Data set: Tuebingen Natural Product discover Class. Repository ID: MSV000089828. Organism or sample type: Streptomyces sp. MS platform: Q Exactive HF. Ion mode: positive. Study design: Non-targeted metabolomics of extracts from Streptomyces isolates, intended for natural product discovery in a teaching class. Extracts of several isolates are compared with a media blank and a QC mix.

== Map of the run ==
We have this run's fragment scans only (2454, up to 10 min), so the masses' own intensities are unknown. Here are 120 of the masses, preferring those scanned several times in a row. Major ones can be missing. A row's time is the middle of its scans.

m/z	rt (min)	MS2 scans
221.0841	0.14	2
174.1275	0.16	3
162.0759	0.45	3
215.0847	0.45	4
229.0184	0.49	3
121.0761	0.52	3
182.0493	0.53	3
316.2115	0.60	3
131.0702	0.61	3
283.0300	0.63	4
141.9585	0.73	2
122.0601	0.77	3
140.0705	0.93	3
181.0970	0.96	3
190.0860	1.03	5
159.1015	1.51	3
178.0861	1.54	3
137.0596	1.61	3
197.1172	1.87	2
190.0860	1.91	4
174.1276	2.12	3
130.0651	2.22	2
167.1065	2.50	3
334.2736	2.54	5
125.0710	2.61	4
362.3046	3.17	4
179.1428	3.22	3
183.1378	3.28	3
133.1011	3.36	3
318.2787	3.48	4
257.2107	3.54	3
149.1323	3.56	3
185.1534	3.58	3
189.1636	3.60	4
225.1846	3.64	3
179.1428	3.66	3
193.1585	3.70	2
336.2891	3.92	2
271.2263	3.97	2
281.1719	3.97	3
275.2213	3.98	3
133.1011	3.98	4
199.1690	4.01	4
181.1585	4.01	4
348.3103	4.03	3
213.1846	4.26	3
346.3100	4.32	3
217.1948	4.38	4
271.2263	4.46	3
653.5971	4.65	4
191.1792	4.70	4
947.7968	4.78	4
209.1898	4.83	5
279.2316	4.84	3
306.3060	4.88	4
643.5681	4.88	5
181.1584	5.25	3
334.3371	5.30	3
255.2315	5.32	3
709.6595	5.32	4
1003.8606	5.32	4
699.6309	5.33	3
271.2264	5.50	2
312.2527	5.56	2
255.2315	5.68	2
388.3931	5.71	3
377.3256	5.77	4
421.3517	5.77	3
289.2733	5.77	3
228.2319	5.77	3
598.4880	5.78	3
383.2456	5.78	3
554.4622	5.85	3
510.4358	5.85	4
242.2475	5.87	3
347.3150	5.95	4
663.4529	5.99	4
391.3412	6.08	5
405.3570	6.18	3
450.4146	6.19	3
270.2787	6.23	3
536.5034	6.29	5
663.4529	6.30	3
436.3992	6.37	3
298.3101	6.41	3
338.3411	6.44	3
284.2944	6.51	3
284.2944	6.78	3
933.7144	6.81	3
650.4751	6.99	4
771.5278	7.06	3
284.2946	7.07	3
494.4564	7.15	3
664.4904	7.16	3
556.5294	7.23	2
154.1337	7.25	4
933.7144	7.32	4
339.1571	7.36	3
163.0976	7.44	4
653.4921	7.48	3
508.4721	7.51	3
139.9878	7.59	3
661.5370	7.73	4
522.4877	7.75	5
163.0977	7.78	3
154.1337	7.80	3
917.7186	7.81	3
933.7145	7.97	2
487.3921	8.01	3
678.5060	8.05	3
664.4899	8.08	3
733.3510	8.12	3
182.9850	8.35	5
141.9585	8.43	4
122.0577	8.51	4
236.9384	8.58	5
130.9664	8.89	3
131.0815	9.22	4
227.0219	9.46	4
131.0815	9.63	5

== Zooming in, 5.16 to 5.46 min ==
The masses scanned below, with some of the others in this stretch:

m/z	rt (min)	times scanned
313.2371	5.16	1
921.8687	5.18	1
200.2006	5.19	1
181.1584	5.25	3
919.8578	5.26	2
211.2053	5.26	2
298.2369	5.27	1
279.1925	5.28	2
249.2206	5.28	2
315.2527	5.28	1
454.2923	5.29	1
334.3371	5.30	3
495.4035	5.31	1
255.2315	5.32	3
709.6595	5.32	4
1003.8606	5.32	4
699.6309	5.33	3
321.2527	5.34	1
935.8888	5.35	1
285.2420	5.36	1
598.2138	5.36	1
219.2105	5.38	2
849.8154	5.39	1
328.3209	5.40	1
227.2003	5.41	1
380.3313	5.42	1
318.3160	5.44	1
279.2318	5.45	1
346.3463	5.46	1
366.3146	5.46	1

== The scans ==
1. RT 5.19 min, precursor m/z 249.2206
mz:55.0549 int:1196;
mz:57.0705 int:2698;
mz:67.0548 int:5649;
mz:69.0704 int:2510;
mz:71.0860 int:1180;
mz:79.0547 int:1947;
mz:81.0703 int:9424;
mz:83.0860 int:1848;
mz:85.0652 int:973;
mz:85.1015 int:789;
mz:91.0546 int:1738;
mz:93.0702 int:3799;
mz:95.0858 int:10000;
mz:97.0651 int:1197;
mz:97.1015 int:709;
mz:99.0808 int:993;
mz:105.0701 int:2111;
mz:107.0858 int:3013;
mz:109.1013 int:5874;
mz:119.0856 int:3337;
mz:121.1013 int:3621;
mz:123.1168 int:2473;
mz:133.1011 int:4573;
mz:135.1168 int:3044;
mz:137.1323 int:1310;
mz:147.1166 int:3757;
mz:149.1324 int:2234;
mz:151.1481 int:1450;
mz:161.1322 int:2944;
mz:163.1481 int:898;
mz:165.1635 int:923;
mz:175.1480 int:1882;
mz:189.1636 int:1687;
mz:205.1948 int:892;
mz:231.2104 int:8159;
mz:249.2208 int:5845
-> The ion is C17H29O+.
Annotated peaks:
  249.2208 precursor
  231.2104 C17H27+ loss of H2O
  205.1948 C15H25+ loss of C2H4O
  189.1636 C14H21+ loss of C3H8O
  175.1480 C13H19+ loss of C4H10O
  165.1635 C12H21+ loss of C5H8O
  163.1481 C12H19+ loss of C5H10O
  161.1322 C12H17+ loss of C5H12O
  151.1481 C11H19+ loss of C6H10O
  149.1324 C11H17+
  147.1166 C11H15+
  137.1323 C10H17+
  135.1168 C10H15+
  133.1011 C10H13+
  123.1168 C9H15+
  121.1013 C9H13+
  119.0856 C9H11+
  109.1013 C8H13+
  107.0858 C8H11+
  105.0701 C8H9+
  99.0808 C6H11O+
  97.1015 C7H13+
  97.0651 C6H9O+
  95.0858 C7H11+
  93.0702 C7H9+
  91.0546 C7H7+
  85.1015 C6H13+
  85.0652 C5H9O+
  83.0860 C6H11+
  81.0703 C6H9+
  79.0547 C6H7+
  71.0860 C5H11+
  69.0704 C5H9+
  67.0548 C5H7+
  57.0705 C4H9+
  55.0549 C4H7+

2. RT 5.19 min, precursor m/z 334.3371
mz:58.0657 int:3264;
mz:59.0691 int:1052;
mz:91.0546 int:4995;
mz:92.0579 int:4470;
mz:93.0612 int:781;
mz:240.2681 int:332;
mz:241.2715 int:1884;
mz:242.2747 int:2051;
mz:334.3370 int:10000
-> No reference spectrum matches. No formula scored well. Fragments with one fitting formula: 91.0546 C7H7+, 58.0657 C3H8N+. Often a marker: 91.0546 (benzyl or tropylium); isomers are possible.

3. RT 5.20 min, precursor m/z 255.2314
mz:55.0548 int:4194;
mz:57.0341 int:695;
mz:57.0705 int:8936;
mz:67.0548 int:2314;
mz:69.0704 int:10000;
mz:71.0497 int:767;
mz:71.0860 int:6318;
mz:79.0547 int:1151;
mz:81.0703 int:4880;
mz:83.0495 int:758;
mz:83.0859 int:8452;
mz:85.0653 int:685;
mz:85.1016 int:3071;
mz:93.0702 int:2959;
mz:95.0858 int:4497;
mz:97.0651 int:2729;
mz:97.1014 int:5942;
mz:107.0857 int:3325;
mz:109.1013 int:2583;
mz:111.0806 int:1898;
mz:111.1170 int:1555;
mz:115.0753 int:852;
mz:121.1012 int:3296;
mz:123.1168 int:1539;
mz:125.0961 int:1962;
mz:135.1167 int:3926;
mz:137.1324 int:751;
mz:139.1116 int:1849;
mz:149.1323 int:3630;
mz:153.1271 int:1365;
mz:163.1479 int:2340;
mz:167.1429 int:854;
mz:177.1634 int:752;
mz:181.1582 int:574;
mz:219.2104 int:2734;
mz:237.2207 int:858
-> The ion is C16H31O2+.
Annotated peaks:
  219.2104 C16H27+ loss of 2 H2O
  181.1582 C12H21O+ loss of C4H10O
  177.1634 C13H21+
  167.1429 C11H19O+ loss of C5H12O
  153.1271 C10H17O+
  139.1116 C9H15O+
  137.1324 C10H17+
  135.1167 C10H15+
  125.0961 C8H13O+
  123.1168 C9H15+
  121.1012 C9H13+
  115.0753 C6H11O2+
  111.1170 C8H15+
  111.0806 C7H11O+
  109.1013 C8H13+
  107.0857 C8H11+
  97.1014 C7H13+
  97.0651 C6H9O+
  95.0858 C7H11+
  93.0702 C7H9+
  85.1016 C6H13+
  85.0653 C5H9O+
  83.0859 C6H11+
  83.0495 C5H7O+
  81.0703 C6H9+
  79.0547 C6H7+
  71.0860 C5H11+
  71.0497 C4H7O+
  69.0704 C5H9+
  67.0548 C5H7+
  57.0705 C4H9+
  57.0341 C3H5O+
  55.0548 C4H7+

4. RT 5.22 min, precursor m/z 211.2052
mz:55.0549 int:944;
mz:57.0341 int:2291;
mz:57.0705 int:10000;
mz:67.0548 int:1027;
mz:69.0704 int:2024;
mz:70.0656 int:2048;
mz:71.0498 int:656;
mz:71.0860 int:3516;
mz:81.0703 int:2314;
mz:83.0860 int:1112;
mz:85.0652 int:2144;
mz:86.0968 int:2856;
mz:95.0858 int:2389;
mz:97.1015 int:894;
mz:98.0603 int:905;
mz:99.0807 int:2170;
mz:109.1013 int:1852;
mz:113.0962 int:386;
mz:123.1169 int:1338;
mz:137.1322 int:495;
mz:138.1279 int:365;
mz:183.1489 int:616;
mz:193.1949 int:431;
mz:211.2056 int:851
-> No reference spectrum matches. No formula scored well. Fragments with one fitting formula: 123.1169 C9H15+, 109.1013 C8H13+, 99.0807 C6H11O+, 97.1015 C7H13+, 95.0858 C7H11+, 85.0652 C5H9O+, 83.0860 C6H11+, 81.0703 C6H9+, 71.0860 C5H11+, 71.0498 C4H7O+, 69.0704 C5H9+, 67.0548 C5H7+, 57.0341 C3H5O+.

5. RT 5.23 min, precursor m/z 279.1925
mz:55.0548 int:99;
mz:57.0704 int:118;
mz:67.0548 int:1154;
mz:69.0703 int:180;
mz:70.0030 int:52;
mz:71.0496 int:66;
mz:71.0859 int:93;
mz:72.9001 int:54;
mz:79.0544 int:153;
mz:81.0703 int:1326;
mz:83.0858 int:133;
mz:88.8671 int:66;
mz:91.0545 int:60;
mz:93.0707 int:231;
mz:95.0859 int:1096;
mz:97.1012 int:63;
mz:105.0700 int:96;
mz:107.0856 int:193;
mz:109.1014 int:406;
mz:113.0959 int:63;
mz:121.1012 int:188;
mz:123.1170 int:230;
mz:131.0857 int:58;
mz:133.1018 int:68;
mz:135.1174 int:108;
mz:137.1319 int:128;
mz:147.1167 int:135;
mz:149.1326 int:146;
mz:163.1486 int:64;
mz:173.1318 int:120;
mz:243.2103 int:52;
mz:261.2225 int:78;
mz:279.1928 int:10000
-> Ion formula probably C15H28NaO3+.
Annotated peaks:
  279.1928 precursor
  163.1486 C12H19+
  149.1326 C11H17+
  147.1167 C11H15+
  137.1319 C10H17+
  135.1174 C10H15+
  133.1018 C10H13+
  131.0857 C10H11+
  123.1170 C9H15+
  121.1012 C9H13+
  113.0959 C7H13O+
  109.1014 C8H13+
  107.0856 C8H11+
  105.0700 C8H9+
  97.1012 C7H13+
  95.0859 C7H11+
  93.0707 C7H9+
  91.0545 C7H7+
  83.0858 C6H11+
  81.0703 C6H9+
  79.0544 C6H7+
  71.0859 C5H11+
  71.0496 C4H7O+
  69.0703 C5H9+
  67.0548 C5H7+
  57.0704 C4H9+
  55.0548 C4H7+

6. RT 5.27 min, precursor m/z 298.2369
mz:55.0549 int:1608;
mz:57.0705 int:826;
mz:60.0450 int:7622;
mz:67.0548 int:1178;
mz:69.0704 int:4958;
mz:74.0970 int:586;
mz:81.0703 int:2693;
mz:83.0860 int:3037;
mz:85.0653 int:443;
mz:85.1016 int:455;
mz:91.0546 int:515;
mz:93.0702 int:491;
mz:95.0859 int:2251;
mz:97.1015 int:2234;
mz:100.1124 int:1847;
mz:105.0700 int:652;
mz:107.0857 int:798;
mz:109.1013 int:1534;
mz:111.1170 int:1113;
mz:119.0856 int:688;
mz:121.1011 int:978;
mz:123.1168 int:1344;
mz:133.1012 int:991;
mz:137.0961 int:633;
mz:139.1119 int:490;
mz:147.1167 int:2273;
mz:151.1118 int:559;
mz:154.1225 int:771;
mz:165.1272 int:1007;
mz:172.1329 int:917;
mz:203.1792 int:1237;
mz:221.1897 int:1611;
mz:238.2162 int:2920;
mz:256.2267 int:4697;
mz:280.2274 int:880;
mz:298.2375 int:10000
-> The ion is C17H32NO3+.
Annotated peaks:
  298.2375 precursor
  280.2274 C17H30NO2+ loss of H2O
  256.2267 C15H30NO2+ loss of C2H2O
  238.2162 C15H28NO+ loss of C2H4O2
  221.1897 C15H25O+ loss of C2H7NO2
  203.1792 C15H23+
  172.1329 C9H18NO2+
  165.1272 C11H17O+
  154.1225 C9H16NO+
  151.1118 C10H15O+
  147.1167 C11H15+
  139.1119 C9H15O+
  137.0961 C9H13O+
  133.1012 C10H13+
  123.1168 C9H15+
  121.1011 C9H13+
  119.0856 C9H11+
  111.1170 C8H15+
  109.1013 C8H13+
  107.0857 C8H11+
  105.0700 C8H9+
  100.1124 C6H14N+
  97.1015 C7H13+
  95.0859 C7H11+
  93.0702 C7H9+
  91.0546 C7H7+
  85.1016 C6H13+
  85.0653 C5H9O+
  83.0860 C6H11+
  81.0703 C6H9+
  74.0970 C4H12N+
  69.0704 C5H9+
  67.0548 C5H7+
  60.0450 C2H6NO+
  57.0705 C4H9+
  55.0549 C4H7+

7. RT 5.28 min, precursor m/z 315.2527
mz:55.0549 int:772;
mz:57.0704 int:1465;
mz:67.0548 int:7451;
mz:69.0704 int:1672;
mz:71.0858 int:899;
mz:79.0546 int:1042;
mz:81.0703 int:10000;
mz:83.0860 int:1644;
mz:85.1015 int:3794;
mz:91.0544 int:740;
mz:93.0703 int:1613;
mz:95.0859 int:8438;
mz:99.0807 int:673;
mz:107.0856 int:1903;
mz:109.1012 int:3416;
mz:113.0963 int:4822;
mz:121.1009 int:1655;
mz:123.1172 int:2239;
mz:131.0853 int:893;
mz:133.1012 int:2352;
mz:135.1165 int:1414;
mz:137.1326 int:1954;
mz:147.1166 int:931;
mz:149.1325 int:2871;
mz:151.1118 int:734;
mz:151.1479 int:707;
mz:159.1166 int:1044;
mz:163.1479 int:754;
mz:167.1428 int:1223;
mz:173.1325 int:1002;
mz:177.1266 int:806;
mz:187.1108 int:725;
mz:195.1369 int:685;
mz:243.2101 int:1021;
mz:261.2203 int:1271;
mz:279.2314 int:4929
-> Ion C18H35O4+, likely [M+H]+ of C18H34O4; structure open.
Annotated peaks:
  279.2314 C18H31O2+ loss of 2 H2O
  173.1325 C13H17+
  167.1428 C11H19O+
  163.1479 C12H19+
  159.1166 C12H15+
  151.1479 C11H19+
  151.1118 C10H15O+
  149.1325 C11H17+
  147.1166 C11H15+
  137.1326 C10H17+
  135.1165 C10H15+
  133.1012 C10H13+
  131.0853 C10H11+
  123.1172 C9H15+
  121.1009 C9H13+
  113.0963 C7H13O+
  109.1012 C8H13+
  107.0856 C8H11+
  99.0807 C6H11O+
  95.0859 C7H11+
  93.0703 C7H9+
  91.0544 C7H7+
  85.1015 C6H13+
  83.0860 C6H11+
  81.0703 C6H9+
  79.0546 C6H7+
  71.0858 C5H11+
  69.0704 C5H9+
  67.0548 C5H7+
  57.0704 C4H9+
  55.0549 C4H7+

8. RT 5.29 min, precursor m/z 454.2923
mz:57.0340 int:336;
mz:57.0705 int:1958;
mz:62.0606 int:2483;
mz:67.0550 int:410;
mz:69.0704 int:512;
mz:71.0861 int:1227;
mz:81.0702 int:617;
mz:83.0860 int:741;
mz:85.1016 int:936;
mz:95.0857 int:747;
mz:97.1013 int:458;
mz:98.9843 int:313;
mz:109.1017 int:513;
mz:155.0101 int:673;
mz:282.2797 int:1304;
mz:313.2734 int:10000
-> Lipid: LPE 16:0 (C21H44NO7P, [M+H]+). The spectrum gives chain length, not branching or attachment site.
Annotated peaks:
  313.2734 C19H37O3+
  282.2797 C18H36NO+
  155.0101 C3H8O5P+
  109.1017 C8H13+
  97.1013 C7H13+
  95.0857 C7H11+
  85.1016 C6H13+
  83.0860 C6H11+
  81.0702 C6H9+
  71.0861 C5H11+
  69.0704 C5H9+
  67.0550 C5H7+
  62.0606 C2H8NO+
  57.0705 C4H9+

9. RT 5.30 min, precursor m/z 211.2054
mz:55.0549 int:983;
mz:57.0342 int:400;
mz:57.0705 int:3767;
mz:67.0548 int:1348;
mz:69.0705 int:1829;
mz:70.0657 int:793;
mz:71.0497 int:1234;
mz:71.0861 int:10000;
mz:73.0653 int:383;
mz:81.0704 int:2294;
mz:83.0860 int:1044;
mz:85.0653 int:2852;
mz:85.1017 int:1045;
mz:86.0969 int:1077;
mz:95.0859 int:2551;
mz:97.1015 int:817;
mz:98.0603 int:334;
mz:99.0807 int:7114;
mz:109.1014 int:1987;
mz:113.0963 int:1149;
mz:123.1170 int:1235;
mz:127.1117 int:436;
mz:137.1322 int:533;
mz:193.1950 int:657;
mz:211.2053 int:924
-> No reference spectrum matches. No formula scored well. Fragments with one fitting formula: 123.1170 C9H15+, 113.0963 C7H13O+, 109.1014 C8H13+, 99.0807 C6H11O+, 97.1015 C7H13+, 95.0859 C7H11+, 85.1017 C6H13+, 85.0653 C5H9O+, 83.0860 C6H11+, 81.0704 C6H9+, 71.0861 C5H11+, 71.0497 C4H7O+, 69.0705 C5H9+, 67.0548 C5H7+.

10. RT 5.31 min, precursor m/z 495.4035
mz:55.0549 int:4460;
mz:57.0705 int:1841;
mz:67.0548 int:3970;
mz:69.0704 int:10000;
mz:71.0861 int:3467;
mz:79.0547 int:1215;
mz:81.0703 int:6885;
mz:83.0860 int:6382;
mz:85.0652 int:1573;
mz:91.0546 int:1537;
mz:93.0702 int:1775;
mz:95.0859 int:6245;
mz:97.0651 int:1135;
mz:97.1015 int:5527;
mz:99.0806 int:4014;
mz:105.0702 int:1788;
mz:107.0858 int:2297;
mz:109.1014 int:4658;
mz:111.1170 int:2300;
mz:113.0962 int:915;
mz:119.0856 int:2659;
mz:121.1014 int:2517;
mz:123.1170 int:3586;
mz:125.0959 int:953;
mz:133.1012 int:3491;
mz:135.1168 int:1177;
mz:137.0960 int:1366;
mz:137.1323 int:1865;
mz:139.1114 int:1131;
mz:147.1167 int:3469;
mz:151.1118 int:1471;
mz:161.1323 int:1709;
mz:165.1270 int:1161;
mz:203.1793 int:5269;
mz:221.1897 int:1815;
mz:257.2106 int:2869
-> Ion formula probably C30H55O5+.
Annotated peaks:
  221.1897 C15H25O+
  203.1793 C15H23+
  165.1270 C11H17O+
  161.1323 C12H17+
  151.1118 C10H15O+
  147.1167 C11H15+
  139.1114 C9H15O+
  137.1323 C10H17+
  137.0960 C9H13O+
  135.1168 C10H15+
  133.1012 C10H13+
  125.0959 C8H13O+
  123.1170 C9H15+
  121.1014 C9H13+
  119.0856 C9H11+
  113.0962 C7H13O+
  111.1170 C8H15+
  109.1014 C8H13+
  107.0858 C8H11+
  105.0702 C8H9+
  99.0806 C6H11O+
  97.1015 C7H13+
  97.0651 C6H9O+
  95.0859 C7H11+
  93.0702 C7H9+
  91.0546 C7H7+
  85.0652 C5H9O+
  83.0860 C6H11+
  81.0703 C6H9+
  79.0547 C6H7+
  71.0861 C5H11+
  69.0704 C5H9+
  67.0548 C5H7+
  57.0705 C4H9+
  55.0549 C4H7+

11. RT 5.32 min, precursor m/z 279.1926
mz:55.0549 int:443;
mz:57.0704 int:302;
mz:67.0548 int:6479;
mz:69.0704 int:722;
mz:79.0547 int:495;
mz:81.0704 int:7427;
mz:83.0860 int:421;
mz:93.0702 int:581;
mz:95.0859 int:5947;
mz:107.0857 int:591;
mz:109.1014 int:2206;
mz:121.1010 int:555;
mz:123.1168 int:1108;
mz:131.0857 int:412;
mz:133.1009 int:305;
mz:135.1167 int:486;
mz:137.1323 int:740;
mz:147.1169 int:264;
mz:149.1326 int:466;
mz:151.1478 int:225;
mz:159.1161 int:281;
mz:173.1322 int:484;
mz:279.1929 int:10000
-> Ion formula probably C15H28NaO3+.
Annotated peaks:
  279.1929 precursor
  173.1322 C13H17+
  149.1326 C11H17+
  137.1323 C10H17+
  135.1167 C10H15+
  133.1009 C10H13+
  131.0857 C10H11+
  123.1168 C9H15+
  121.1010 C9H13+
  109.1014 C8H13+
  107.0857 C8H11+
  95.0859 C7H11+
  93.0702 C7H9+
  83.0860 C6H11+
  81.0704 C6H9+
  79.0547 C6H7+
  69.0704 C5H9+
  67.0548 C5H7+
  57.0704 C4H9+
  55.0549 C4H7+

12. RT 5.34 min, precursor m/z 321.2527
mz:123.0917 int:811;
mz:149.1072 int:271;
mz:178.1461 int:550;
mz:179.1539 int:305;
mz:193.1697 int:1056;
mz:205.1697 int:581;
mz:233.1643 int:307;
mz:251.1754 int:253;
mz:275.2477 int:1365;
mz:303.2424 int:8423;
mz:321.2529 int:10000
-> Ion formula probably C19H33N2O2+.

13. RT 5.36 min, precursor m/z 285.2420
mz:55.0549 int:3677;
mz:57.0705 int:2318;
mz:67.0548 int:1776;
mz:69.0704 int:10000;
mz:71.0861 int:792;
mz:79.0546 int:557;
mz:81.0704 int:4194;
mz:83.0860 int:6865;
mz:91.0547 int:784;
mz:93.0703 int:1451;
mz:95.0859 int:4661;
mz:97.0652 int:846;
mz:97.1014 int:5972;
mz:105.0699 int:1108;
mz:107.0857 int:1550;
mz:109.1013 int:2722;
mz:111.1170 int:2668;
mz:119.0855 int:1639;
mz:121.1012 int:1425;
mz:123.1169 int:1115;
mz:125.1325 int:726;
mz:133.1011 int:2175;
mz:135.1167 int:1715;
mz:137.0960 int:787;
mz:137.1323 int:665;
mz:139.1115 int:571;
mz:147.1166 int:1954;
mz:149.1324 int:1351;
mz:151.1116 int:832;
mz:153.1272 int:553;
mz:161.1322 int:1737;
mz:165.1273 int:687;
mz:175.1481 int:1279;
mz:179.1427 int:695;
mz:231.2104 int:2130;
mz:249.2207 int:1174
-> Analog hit: Methyl 12-hydroxyoctadecanoate | CCCCCCC(O)CCCCCCCCCCC(=O)OC | [M+H]+ | delta -30.0470 | -C2H6. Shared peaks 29, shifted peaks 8. That gives C17H32O3 ([M+H]+). The link is tentative.
Annotated peaks:
  153.1272 C10H17O+
  151.1116 C10H15O+
  149.1324 C11H17+
  147.1166 C11H15+
  139.1115 C9H15O+
  137.1323 C10H17+
  137.0960 C9H13O+
  135.1167 C10H15+
  133.1011 C10H13+
  125.1325 C9H17+
  123.1169 C9H15+
  121.1012 C9H13+
  119.0855 C9H11+
  111.1170 C8H15+
  109.1013 C8H13+
  107.0857 C8H11+
  105.0699 C8H9+
  97.1014 C7H13+
  97.0652 C6H9O+
  95.0859 C7H11+
  93.0703 C7H9+
  91.0547 C7H7+
  83.0860 C6H11+
  81.0704 C6H9+
  79.0546 C6H7+
  71.0861 C5H11+
  69.0704 C5H9+
  67.0548 C5H7+
  57.0705 C4H9+
  55.0549 C4H7+

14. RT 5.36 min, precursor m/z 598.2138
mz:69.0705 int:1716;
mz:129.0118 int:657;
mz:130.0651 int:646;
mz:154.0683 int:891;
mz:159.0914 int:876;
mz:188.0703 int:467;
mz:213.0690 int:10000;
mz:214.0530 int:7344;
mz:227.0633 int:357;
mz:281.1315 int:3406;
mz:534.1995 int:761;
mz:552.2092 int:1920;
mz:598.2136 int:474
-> Ion formula probably C29H36N5O5S2+.
Annotated peaks:
  598.2136 precursor
  534.1995 C28H32N5O2S2+ loss of CH2O2 + H2O
  281.1315 C14H21N2O2S+
  213.0690 C9H13N2O2S+
  188.0703 C11H10NO2+
  159.0914 C10H11N2+
  154.0683 C8H12NS+
  130.0651 C9H8N+
  129.0118 C4H5N2OS+
  69.0705 C5H9+

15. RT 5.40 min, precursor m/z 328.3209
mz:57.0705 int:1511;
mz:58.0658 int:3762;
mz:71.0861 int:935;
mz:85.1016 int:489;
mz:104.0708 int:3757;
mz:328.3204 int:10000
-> Likely carboxymethyl-hexadecyl-dimethylazanium, CCCCCCCCCCCCCCCC[N+](C)(C)CC(=O)[O-] or a close isomer (C20H41NO2, [M+H]+).
Annotated peaks:
  328.3204 precursor
  104.0708 C4H10NO2+
  85.1016 C6H13+
  71.0861 C5H11+
  58.0658 C3H8N+
  57.0705 C4H9+

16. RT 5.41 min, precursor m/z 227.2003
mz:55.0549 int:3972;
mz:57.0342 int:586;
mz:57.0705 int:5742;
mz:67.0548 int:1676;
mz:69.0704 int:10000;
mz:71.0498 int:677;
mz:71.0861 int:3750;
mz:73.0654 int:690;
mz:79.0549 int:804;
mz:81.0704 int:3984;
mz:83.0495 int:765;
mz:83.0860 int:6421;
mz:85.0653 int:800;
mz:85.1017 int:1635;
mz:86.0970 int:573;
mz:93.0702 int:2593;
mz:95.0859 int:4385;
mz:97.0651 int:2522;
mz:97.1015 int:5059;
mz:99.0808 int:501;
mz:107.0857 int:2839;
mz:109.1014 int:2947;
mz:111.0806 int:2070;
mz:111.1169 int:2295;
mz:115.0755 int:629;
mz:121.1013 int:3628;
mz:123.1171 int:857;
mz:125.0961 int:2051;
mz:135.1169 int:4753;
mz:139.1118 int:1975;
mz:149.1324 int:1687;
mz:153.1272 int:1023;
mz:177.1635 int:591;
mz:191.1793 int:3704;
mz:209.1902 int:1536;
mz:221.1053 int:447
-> The ion is C14H27O2+.
Annotated peaks:
  209.1902 C14H25O+ loss of H2O
  191.1793 C14H23+ loss of 2 H2O
  177.1635 C13H21+
  153.1272 C10H17O+ loss of C4H10O
  149.1324 C11H17+
  139.1118 C9H15O+ loss of C5H12O
  125.0961 C8H13O+
  123.1171 C9H15+
  121.1013 C9H13+
  115.0755 C6H11O2+
  111.1169 C8H15+
  111.0806 C7H11O+
  109.1014 C8H13+
  107.0857 C8H11+
  99.0808 C6H11O+
  97.1015 C7H13+
  97.0651 C6H9O+
  95.0859 C7H11+
  93.0702 C7H9+
  85.1017 C6H13+
  85.0653 C5H9O+
  83.0860 C6H11+
  83.0495 C5H7O+
  81.0704 C6H9+
  79.0549 C6H7+
  73.0654 C4H9O+
  71.0861 C5H11+
  71.0498 C4H7O+
  69.0704 C5H9+
  67.0548 C5H7+
  57.0705 C4H9+
  57.0342 C3H5O+
  55.0549 C4H7+

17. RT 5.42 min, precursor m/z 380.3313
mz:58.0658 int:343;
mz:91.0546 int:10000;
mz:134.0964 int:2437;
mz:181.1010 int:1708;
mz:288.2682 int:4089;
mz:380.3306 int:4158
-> Ion C27H42N+, likely [M]+ of C27H42N; structure open.
Structure candidates for C27H42N [M]+, most likely first:
  0.48 dibenzyl-dodecyl-methylazanium, CCCCCCCCCCCC[N+](C)(Cc1ccccc1)Cc1ccccc1
  0.52 something else
Annotated peaks:
  380.3306 precursor
  181.1010 C14H13+
  134.0964 C9H12N+
  91.0546 C7H7+

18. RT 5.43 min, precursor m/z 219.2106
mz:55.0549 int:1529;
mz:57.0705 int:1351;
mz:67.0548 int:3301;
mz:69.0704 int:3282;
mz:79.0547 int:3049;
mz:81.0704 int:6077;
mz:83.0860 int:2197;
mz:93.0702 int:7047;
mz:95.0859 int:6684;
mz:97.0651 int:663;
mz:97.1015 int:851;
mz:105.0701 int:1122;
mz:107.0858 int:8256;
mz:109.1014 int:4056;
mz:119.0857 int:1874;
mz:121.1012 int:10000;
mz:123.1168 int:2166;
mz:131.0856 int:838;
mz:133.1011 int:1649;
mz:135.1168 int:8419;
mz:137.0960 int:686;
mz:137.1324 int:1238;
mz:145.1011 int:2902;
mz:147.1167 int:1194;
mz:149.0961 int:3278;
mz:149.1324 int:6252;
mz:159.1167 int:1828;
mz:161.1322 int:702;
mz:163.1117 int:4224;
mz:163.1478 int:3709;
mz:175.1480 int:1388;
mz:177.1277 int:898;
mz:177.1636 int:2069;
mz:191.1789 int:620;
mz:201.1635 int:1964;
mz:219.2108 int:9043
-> The ion is C16H27+.
Annotated peaks:
  219.2108 precursor
  191.1789 C14H23+ loss of C2H4
  177.1636 C13H21+ loss of C3H6
  175.1480 C13H19+ loss of C3H8
  163.1478 C12H19+ loss of C4H8
  161.1322 C12H17+ loss of C4H10
  149.1324 C11H17+ loss of C5H10
  147.1167 C11H15+ loss of C5H12
  137.1324 C10H17+ loss of C6H10
  135.1168 C10H15+ loss of C6H12
  133.1011 C10H13+ loss of C6H14
  123.1168 C9H15+ loss of C7H12
  121.1012 C9H13+ loss of C7H14
  119.0857 C9H11+
  109.1014 C8H13+
  107.0858 C8H11+
  105.0701 C8H9+
  97.1015 C7H13+
  95.0859 C7H11+
  93.0702 C7H9+
  83.0860 C6H11+
  81.0704 C6H9+
  79.0547 C6H7+
  69.0704 C5H9+
  67.0548 C5H7+
  57.0705 C4H9+
  55.0549 C4H7+

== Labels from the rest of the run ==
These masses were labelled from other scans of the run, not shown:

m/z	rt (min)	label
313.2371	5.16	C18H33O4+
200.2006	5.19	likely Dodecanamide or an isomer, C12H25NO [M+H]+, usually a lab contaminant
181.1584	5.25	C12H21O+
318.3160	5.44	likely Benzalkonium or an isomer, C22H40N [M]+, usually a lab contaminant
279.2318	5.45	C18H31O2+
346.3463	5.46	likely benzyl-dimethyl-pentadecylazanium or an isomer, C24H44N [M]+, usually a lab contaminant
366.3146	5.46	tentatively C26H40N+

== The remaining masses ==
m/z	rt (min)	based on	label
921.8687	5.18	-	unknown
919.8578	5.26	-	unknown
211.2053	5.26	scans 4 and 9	unknown
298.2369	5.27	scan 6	C17H32NO3+
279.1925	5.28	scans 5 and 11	tentatively C15H28NaO3+
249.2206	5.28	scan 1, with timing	probably [M+H-2H2O]+ of the molecule that gives 285.2420 (C17H32O3)
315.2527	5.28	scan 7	probably C18H34O4 [M+H]+
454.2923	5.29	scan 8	LPE 16:0, C21H44NO7P [M+H]+
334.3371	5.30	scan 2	unknown
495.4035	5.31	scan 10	tentatively C30H55O5+
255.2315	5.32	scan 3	C16H31O2+
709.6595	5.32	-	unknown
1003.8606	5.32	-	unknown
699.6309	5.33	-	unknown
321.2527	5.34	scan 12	tentatively C19H33N2O2+
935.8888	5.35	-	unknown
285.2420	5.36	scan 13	probably C17H32O3 [M+H]+
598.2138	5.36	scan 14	tentatively C29H36N5O5S2+
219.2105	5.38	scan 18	C16H27+
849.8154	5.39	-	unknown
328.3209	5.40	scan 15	likely carboxymethyl-hexadecyl-dimethylazanium or an isomer, C20H41NO2 [M+H]+, usually a lab contaminant
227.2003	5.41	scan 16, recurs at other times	C14H27O2+ (perhaps background, or a peak's tail)
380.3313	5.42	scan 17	probably C27H42N [M]+

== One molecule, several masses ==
- At 5.36 min, 2 masses probably come from one molecule, C17H32O3: 285.2420 [M+H]+ and 249.2206 [M+H-2H2O]+.